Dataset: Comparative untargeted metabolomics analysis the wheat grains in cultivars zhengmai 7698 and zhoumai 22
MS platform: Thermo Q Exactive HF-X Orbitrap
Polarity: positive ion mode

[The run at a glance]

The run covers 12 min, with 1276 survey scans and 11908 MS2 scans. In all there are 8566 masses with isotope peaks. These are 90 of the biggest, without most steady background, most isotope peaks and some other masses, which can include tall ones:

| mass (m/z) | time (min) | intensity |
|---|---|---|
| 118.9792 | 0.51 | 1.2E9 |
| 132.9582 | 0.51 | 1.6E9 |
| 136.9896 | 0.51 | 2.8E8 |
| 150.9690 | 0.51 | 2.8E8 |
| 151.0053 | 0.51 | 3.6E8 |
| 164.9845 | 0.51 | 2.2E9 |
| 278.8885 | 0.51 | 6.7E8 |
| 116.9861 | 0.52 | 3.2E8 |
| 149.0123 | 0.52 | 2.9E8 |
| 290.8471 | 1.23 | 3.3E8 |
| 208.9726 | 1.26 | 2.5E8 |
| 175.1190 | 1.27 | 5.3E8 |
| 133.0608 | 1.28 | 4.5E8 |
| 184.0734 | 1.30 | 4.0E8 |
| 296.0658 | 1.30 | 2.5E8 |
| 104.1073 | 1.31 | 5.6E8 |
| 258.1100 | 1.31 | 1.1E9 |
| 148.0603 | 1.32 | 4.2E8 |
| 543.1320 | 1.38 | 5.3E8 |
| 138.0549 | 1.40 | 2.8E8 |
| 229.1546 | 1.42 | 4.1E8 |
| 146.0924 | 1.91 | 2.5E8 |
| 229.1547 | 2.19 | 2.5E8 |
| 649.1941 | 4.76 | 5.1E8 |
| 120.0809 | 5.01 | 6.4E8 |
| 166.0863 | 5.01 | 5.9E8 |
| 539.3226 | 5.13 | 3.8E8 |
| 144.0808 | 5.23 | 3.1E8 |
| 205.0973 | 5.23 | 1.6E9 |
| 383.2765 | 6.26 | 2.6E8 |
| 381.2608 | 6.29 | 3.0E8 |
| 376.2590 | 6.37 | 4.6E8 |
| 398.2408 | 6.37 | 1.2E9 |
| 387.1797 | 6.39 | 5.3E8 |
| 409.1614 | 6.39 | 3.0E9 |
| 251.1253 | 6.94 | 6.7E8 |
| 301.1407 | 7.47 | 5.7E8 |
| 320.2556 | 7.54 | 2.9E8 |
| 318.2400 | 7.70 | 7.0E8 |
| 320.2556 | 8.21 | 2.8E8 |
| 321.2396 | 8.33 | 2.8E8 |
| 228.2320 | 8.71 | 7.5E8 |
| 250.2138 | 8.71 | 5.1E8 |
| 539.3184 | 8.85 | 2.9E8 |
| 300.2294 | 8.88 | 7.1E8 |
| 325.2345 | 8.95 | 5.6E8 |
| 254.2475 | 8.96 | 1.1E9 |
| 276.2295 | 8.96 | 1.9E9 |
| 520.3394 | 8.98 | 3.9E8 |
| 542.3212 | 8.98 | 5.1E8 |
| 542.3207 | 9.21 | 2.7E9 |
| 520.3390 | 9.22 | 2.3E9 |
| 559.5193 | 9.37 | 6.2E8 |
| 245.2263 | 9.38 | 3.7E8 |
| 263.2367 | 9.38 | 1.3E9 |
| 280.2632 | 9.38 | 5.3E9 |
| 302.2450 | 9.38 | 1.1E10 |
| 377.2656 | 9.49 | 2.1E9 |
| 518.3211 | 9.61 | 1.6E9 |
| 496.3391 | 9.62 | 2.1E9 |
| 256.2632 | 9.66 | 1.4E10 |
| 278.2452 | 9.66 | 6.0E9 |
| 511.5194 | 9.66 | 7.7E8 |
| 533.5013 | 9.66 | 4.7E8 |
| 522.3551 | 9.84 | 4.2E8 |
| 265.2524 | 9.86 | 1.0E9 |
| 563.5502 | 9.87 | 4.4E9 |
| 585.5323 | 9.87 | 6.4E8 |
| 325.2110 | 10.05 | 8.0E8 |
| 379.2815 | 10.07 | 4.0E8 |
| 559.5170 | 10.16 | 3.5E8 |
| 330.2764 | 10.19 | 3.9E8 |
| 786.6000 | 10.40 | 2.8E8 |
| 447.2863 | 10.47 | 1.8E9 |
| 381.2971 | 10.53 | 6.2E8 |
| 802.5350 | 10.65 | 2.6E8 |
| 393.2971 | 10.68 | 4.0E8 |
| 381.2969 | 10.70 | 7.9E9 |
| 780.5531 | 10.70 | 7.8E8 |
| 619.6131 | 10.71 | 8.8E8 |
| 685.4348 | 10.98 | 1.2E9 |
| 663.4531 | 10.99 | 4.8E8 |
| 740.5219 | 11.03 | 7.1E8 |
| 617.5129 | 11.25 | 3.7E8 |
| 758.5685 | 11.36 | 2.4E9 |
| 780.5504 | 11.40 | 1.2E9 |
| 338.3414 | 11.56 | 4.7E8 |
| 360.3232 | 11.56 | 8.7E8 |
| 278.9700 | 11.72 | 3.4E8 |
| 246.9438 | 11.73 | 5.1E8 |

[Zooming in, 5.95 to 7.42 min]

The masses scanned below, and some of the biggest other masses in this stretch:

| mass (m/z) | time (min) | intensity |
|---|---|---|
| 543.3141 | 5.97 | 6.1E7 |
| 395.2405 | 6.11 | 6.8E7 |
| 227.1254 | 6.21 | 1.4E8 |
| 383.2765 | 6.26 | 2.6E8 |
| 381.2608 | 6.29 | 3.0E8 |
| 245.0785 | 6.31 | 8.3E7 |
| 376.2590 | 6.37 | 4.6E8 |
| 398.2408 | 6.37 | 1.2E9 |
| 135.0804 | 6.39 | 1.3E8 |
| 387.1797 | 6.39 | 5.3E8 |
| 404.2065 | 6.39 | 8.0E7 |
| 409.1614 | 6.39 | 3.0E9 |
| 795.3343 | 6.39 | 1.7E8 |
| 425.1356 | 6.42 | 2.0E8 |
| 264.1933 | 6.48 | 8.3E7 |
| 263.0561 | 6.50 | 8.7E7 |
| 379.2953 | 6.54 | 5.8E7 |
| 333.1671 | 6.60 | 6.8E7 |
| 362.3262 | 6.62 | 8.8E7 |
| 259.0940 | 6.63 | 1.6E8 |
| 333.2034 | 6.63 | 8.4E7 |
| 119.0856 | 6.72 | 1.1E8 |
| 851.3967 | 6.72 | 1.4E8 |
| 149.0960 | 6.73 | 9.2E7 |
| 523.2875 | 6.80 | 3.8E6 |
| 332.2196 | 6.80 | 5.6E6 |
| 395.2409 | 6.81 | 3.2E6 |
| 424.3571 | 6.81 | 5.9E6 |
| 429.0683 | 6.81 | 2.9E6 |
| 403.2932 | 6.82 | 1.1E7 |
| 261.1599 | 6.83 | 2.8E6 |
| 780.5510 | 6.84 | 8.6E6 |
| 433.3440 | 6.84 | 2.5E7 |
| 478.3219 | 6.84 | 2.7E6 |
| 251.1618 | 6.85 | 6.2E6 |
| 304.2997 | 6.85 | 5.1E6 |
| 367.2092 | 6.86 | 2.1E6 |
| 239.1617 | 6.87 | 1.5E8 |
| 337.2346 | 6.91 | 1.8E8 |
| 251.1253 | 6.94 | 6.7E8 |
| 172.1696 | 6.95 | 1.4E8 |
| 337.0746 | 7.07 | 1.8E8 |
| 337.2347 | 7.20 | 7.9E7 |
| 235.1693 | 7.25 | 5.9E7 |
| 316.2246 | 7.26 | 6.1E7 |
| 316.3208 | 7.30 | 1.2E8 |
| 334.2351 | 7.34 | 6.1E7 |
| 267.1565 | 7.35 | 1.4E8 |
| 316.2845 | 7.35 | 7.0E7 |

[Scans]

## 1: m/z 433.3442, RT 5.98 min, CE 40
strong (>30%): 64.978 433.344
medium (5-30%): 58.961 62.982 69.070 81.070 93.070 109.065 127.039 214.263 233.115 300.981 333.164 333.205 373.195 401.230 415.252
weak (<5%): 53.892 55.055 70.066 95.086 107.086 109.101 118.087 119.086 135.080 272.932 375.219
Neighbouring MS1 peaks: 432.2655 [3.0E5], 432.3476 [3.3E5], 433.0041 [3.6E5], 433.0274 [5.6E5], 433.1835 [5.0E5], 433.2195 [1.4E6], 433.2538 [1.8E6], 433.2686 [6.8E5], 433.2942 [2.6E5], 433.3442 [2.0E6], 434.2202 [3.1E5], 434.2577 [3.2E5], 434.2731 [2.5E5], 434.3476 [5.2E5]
Low-mass fragments fit 119.086 C9H11+, 118.087 C5H12NO2+, 109.101 C8H13+, 107.086 C8H11+, 95.086 C7H11+, 93.070 C7H9+, 81.070 C6H9+, 70.066 C4H8N+, 69.070 C5H9+, 55.055 C4H7+. The spectrum may be mixed.

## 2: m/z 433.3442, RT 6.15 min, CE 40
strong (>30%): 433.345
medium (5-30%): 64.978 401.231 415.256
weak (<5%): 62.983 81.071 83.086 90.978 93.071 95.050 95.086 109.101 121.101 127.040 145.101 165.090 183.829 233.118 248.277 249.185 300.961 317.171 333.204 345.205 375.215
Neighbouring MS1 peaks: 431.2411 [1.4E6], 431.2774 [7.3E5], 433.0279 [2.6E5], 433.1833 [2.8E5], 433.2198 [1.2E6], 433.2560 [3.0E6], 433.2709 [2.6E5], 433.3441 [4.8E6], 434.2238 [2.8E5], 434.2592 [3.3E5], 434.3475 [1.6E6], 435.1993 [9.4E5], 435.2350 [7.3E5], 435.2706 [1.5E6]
The ion is C29H46NaO+. This ion alone may not settle the call. The spectrum may be mixed.

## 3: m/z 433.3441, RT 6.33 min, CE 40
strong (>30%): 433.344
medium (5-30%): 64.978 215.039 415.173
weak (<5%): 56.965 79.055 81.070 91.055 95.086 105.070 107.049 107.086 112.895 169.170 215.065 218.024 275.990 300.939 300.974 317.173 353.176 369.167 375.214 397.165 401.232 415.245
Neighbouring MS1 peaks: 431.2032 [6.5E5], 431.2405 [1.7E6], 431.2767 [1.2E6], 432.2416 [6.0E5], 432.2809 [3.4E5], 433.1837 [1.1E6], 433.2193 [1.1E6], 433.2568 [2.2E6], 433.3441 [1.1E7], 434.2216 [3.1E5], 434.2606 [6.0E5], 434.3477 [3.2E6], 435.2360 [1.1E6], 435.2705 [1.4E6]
Best ion formula, uncertain: C29H46NaO+. This ion alone may not settle the call.

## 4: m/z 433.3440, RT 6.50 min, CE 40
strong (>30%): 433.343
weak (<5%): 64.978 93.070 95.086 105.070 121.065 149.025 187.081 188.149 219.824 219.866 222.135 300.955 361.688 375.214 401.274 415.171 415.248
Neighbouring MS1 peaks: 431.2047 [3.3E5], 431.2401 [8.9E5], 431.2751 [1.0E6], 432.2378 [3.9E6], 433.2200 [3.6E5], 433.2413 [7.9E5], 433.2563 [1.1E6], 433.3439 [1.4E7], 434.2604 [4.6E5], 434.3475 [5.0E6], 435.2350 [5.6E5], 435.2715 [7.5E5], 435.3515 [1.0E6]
Best ion formula, uncertain: C29H46NaO+. This ion alone may not settle the call.

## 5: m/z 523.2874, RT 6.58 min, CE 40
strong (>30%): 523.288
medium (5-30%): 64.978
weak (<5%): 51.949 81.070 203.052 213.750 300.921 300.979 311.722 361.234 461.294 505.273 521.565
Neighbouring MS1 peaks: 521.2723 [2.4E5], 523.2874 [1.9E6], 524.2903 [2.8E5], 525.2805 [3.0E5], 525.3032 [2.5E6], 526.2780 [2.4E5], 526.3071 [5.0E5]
Best ion formula, uncertain: C26H44NaO9+. This scan alone may not settle the call.

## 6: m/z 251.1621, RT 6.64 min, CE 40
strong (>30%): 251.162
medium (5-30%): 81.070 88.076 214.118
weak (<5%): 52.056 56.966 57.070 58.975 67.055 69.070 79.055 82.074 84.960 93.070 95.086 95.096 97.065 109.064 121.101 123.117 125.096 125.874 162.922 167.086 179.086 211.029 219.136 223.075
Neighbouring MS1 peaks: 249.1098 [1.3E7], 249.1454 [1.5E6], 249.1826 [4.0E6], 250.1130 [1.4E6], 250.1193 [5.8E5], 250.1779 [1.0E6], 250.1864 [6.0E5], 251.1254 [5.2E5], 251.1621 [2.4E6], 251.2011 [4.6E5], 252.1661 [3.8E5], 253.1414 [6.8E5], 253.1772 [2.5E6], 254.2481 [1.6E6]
Low-mass fragments fit 123.117 C9H15+, 95.086 C7H11+, 88.076 C4H10NO+, 81.070 C6H9+, 69.070 C5H9+, 67.055 C5H7+, 57.070 C4H9+.

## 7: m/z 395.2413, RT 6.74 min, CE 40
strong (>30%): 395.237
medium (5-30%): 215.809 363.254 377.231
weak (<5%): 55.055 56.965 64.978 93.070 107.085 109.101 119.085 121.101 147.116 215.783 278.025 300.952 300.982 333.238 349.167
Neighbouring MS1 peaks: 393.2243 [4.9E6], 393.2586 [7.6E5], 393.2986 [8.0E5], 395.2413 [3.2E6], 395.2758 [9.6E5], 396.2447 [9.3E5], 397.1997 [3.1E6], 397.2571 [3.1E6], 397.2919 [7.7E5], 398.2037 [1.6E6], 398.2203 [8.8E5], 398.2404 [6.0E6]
Neutral losses: H2O to 377.231. Low-mass fragments fit 109.101 C8H13+, 107.085 C8H11+, 93.070 C7H9+, 55.055 C4H7+.

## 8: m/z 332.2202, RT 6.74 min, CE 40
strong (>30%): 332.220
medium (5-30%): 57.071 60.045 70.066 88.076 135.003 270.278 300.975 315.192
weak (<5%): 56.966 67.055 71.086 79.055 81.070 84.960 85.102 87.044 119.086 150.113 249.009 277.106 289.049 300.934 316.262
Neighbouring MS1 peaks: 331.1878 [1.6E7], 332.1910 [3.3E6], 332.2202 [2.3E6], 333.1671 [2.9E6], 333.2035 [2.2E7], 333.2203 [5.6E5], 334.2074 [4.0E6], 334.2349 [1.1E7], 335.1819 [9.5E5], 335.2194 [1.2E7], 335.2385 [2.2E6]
Low-mass fragments fit 150.113 C6H16NO3+, 119.086 C9H11+, 88.076 C4H10NO+, 87.044 C4H7O2+, 85.102 C6H13+, 81.070 C6H9+, 79.055 C6H7+, 71.086 C5H11+, 70.066 C4H8N+, 67.055 C5H7+, 60.045 C2H6NO+, 57.071 C4H9+. The spectrum may be mixed.

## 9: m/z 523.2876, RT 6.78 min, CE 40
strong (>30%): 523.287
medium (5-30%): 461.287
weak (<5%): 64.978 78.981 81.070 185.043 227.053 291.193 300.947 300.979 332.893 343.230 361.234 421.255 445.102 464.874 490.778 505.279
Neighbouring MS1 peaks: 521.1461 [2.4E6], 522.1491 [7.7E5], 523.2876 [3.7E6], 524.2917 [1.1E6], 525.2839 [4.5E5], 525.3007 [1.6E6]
Best ion formula, uncertain: C26H44NaO9+. This scan alone may not settle the call.
Annotated peaks:
- 81.070 = C6H9+
- 185.043 = C6H10NaO5+
- 227.053 = C8H12NaO6+
- 291.193 = C16H28NaO3+
- 421.255 = C22H38NaO6+
- 461.287 = C25H42NaO6+ (loss of CH2O3)
- 505.279 = C26H42NaO8+ (loss of H2O)
- 523.287 = precursor

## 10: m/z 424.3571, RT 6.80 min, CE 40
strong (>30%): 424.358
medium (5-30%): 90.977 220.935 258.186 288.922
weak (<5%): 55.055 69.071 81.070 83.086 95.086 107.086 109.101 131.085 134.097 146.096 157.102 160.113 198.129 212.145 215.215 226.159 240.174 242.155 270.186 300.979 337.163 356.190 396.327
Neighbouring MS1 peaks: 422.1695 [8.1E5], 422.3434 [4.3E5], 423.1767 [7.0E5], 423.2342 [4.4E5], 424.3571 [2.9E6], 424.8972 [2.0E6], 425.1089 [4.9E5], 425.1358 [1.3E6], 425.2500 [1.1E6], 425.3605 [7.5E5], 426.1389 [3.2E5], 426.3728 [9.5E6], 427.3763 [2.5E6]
Best ion formula, uncertain: C29H46NO+. This ion alone may not settle the call.

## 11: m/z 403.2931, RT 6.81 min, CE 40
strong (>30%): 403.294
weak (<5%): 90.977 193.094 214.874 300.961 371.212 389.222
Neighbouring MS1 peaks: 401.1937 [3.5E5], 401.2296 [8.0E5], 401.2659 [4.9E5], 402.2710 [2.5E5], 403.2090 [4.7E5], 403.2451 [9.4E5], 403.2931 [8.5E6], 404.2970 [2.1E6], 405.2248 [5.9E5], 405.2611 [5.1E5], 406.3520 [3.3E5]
The ion is C22H40N2NaO3+. This scan alone may not settle the call.

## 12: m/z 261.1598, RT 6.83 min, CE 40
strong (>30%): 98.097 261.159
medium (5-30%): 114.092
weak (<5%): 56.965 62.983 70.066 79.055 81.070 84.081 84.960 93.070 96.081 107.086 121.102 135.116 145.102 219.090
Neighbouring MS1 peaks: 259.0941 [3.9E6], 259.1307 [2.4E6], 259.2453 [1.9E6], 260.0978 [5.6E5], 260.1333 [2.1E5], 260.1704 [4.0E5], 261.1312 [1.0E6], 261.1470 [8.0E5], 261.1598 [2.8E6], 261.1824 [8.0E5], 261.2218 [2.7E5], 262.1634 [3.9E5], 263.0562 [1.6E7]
C15H21N2O2+; most likely C15H20N2O2 as [M+H]+. No structure assigned. The spectrum may be mixed.
Structure candidates for C15H20N2O2 [M+H]+, most likely first:
- Baptifoline, O=c1cccc2n1CC1CC2CN2CCC(O)CC12: 0.06
- O=c1cccc2n1CC1CC2CN2CCCCC12O: 0.06
- none of these: 0.88
Annotated peaks:
- 98.097 = C6H12N+
- 114.092 = C6H12NO+
- 261.159 = precursor

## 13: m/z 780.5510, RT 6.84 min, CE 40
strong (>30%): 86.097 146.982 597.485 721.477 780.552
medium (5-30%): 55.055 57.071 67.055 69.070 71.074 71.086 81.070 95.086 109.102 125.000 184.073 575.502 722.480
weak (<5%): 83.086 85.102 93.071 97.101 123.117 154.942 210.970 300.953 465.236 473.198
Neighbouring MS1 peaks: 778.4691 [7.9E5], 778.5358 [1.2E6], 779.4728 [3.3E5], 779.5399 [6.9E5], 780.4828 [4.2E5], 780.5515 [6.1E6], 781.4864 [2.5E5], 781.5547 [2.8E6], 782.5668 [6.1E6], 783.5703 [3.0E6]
C42H80NNaO8P+; most likely C42H80NO8P as [M+Na]+. No structure assigned. Class: Glycerophospholipids.
Annotated peaks:
- 55.055 = C4H7+
- 57.071 = C4H9+
- 67.055 = C5H7+
- 69.070 = C5H9+
- 71.086 = C5H11+
- 81.070 = C6H9+
- 83.086 = C6H11+
- 85.102 = C6H13+
- 86.097 = C5H12N+
- 93.071 = C7H9+
- 95.086 = C7H11+
- 109.102 = C8H13+
- 146.982 = C2H5NaO4P+
- 575.502 = C35H68NaO4+
- 721.477 = C39H71NaO8P+ (loss of C3H9N)
- 780.552 = precursor

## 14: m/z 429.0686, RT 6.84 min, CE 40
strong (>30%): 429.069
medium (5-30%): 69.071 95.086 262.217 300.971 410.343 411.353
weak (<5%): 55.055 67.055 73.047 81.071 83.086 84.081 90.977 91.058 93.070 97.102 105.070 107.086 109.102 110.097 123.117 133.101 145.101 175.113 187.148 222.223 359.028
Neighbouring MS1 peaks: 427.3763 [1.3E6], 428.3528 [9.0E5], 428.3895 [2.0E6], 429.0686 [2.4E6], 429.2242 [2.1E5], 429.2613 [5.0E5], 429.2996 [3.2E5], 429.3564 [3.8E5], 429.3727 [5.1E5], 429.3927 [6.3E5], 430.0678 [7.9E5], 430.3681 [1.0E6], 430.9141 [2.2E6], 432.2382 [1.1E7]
Low-mass fragments fit 145.101 C11H13+, 133.101 C10H13+, 123.117 C9H15+, 110.097 C7H12N+, 109.102 C8H13+, 107.086 C8H11+, 105.070 C8H9+, 97.102 C7H13+, 95.086 C7H11+, 93.070 C7H9+, 84.081 C5H10N+, 83.086 C6H11+, 81.071 C6H9+, 69.071 C5H9+, 67.055 C5H7+, 55.055 C4H7+. The spectrum may be mixed.

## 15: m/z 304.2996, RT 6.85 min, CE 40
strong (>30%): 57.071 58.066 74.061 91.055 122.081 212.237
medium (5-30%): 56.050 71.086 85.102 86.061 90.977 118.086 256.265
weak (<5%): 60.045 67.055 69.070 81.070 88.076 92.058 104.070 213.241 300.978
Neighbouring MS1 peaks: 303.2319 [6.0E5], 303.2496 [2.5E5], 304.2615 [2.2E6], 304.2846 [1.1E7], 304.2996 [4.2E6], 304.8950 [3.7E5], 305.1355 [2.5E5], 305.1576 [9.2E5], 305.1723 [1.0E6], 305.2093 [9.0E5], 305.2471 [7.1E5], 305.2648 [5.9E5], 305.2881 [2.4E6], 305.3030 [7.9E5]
[M]+ of C21H38N; probably Benzododecinium, CCCCCCCCCCCC[N+](C)(C)Cc1ccccc1 or a near isomer. Class: Benzene and substituted derivatives. The spectrum may be mixed.
Annotated peaks:
- 56.050 = C3H6N+
- 57.071 = C4H9+
- 58.066 = C3H8N+
- 71.086 = C5H11+
- 85.102 = C6H13+
- 91.055 = C7H7+
- 212.237 = C14H30N+ (loss of C7H8)

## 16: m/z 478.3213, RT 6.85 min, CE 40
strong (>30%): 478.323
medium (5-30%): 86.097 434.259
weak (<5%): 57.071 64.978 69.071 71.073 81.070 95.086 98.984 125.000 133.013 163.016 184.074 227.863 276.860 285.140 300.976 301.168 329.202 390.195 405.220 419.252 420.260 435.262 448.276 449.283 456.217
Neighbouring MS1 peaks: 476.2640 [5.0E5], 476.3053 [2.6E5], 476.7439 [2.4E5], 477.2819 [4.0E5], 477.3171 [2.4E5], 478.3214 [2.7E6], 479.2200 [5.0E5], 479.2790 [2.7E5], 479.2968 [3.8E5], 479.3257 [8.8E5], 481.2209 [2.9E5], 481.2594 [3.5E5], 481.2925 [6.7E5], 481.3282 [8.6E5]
[M+H]+ of C33H39N3; best candidate, uncertain: CCN=C1C=CC(=C(c2ccc(N(CC)CC)cc2)c2ccc(N(CC)CC)cc2)c2ccccc21.
Structure candidates for C33H39N3 [M+H]+, most likely first:
- CCN=C1C=CC(=C(c2ccc(N(CC)CC)cc2)c2ccc(N(CC)CC)cc2)c2ccccc21: 0.69
- none of these: 0.31
Annotated peaks:
- 57.071 = C4H9+
- 86.097 = C5H12N+
- 285.140 = C20H17N2+
- 329.202 = C23H25N2+
- 434.259 = C30H32N3+ (loss of C3H8)
- 448.276 = C31H34N3+ (loss of C2H6)
- 449.283 = C31H35N3+•
- 478.323 = precursor

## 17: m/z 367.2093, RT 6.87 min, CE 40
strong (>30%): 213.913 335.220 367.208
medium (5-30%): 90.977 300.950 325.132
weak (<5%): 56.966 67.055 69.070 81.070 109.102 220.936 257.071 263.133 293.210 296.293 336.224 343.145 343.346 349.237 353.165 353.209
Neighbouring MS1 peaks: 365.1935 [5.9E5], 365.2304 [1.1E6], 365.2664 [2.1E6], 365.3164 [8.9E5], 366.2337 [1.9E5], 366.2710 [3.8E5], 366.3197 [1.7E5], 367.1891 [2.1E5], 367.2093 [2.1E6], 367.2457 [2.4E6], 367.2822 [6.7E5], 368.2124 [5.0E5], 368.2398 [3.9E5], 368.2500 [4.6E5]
Low-mass fragments fit 109.102 C8H13+, 81.070 C6H9+, 67.055 C5H7+. The spectrum may be mixed.

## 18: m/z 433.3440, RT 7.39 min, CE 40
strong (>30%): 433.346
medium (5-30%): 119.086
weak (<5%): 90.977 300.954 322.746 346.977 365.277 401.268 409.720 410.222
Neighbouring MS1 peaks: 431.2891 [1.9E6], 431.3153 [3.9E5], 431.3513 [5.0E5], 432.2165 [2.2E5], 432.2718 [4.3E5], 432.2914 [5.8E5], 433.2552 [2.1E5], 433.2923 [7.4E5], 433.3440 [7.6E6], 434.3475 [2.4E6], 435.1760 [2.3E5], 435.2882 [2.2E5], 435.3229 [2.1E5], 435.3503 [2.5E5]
The ion is C29H46NaO+. This ion alone may not settle the call.

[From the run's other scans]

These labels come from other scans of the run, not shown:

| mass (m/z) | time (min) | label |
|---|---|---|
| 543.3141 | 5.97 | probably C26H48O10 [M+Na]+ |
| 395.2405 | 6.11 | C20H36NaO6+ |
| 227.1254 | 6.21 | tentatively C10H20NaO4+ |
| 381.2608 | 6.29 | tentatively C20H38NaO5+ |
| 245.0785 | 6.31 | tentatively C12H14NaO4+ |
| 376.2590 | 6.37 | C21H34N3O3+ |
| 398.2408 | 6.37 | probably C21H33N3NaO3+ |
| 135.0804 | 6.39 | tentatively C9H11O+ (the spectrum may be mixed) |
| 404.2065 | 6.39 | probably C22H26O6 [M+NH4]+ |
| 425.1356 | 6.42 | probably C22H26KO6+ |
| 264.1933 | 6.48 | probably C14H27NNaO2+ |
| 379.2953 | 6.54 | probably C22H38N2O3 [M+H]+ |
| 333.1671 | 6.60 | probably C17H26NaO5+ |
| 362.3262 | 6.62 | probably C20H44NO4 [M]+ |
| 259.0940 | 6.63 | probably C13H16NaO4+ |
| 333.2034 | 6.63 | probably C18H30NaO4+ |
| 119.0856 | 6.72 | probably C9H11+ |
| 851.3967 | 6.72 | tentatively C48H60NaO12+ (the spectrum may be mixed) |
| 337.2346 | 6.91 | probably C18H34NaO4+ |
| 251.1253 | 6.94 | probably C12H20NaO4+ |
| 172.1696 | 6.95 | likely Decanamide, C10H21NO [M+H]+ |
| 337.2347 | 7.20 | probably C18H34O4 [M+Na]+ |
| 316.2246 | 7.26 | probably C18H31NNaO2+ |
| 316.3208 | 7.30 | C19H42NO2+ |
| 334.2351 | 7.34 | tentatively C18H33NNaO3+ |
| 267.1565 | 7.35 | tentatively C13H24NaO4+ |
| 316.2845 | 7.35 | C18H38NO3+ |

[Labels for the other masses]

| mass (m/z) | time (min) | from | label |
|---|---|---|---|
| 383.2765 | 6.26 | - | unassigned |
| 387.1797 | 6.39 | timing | probably [M+H]+ of the molecule that gives 404.2065 (C22H26O6) |
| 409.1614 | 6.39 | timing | probably [M+Na]+ of the molecule that gives 404.2065 (C22H26O6) |
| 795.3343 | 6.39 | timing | probably [2M+Na]+ of the molecule that gives 404.2065 (C22H26O6) |
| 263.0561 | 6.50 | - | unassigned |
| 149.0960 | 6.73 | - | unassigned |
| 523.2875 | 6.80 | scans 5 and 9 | tentatively C26H44NaO9+ |
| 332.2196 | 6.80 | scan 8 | unassigned |
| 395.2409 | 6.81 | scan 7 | unassigned |
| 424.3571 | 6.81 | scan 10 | tentatively C29H46NO+ |
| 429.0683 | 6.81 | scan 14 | unassigned |
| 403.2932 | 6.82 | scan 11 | probably C22H40N2NaO3+ |
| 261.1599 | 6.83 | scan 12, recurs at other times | probably C15H20N2O2 [M+H]+ (the spectrum may be mixed) (perhaps background, or a peak's tail) |
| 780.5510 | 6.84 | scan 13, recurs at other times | probably C42H80NO8P [M+Na]+ (perhaps background, or a peak's tail) |
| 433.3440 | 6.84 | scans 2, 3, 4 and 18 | probably C29H46NaO+ (the spectrum may be mixed) |
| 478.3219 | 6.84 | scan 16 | tentatively CCN=C1C=CC(=C(c2ccc(N(CC)CC)cc2)c2ccc(N(CC)CC)cc2)c2ccccc21, C33H39N3 [M+H]+, usually a lab contaminant |
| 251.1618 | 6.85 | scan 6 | unassigned |
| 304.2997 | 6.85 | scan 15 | likely Benzododecinium or an isomer, C21H38N [M]+ (the spectrum may be mixed), usually a lab contaminant |
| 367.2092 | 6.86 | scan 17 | unassigned |
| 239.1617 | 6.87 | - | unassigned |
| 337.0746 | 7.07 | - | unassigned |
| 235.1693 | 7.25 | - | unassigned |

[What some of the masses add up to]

- At 6.39 min, 4 masses probably come from one molecule, C22H26O6: 404.2065 [M+NH4]+, 387.1797 [M+H]+, 409.1614 [M+Na]+ and 795.3343 [2M+Na]+.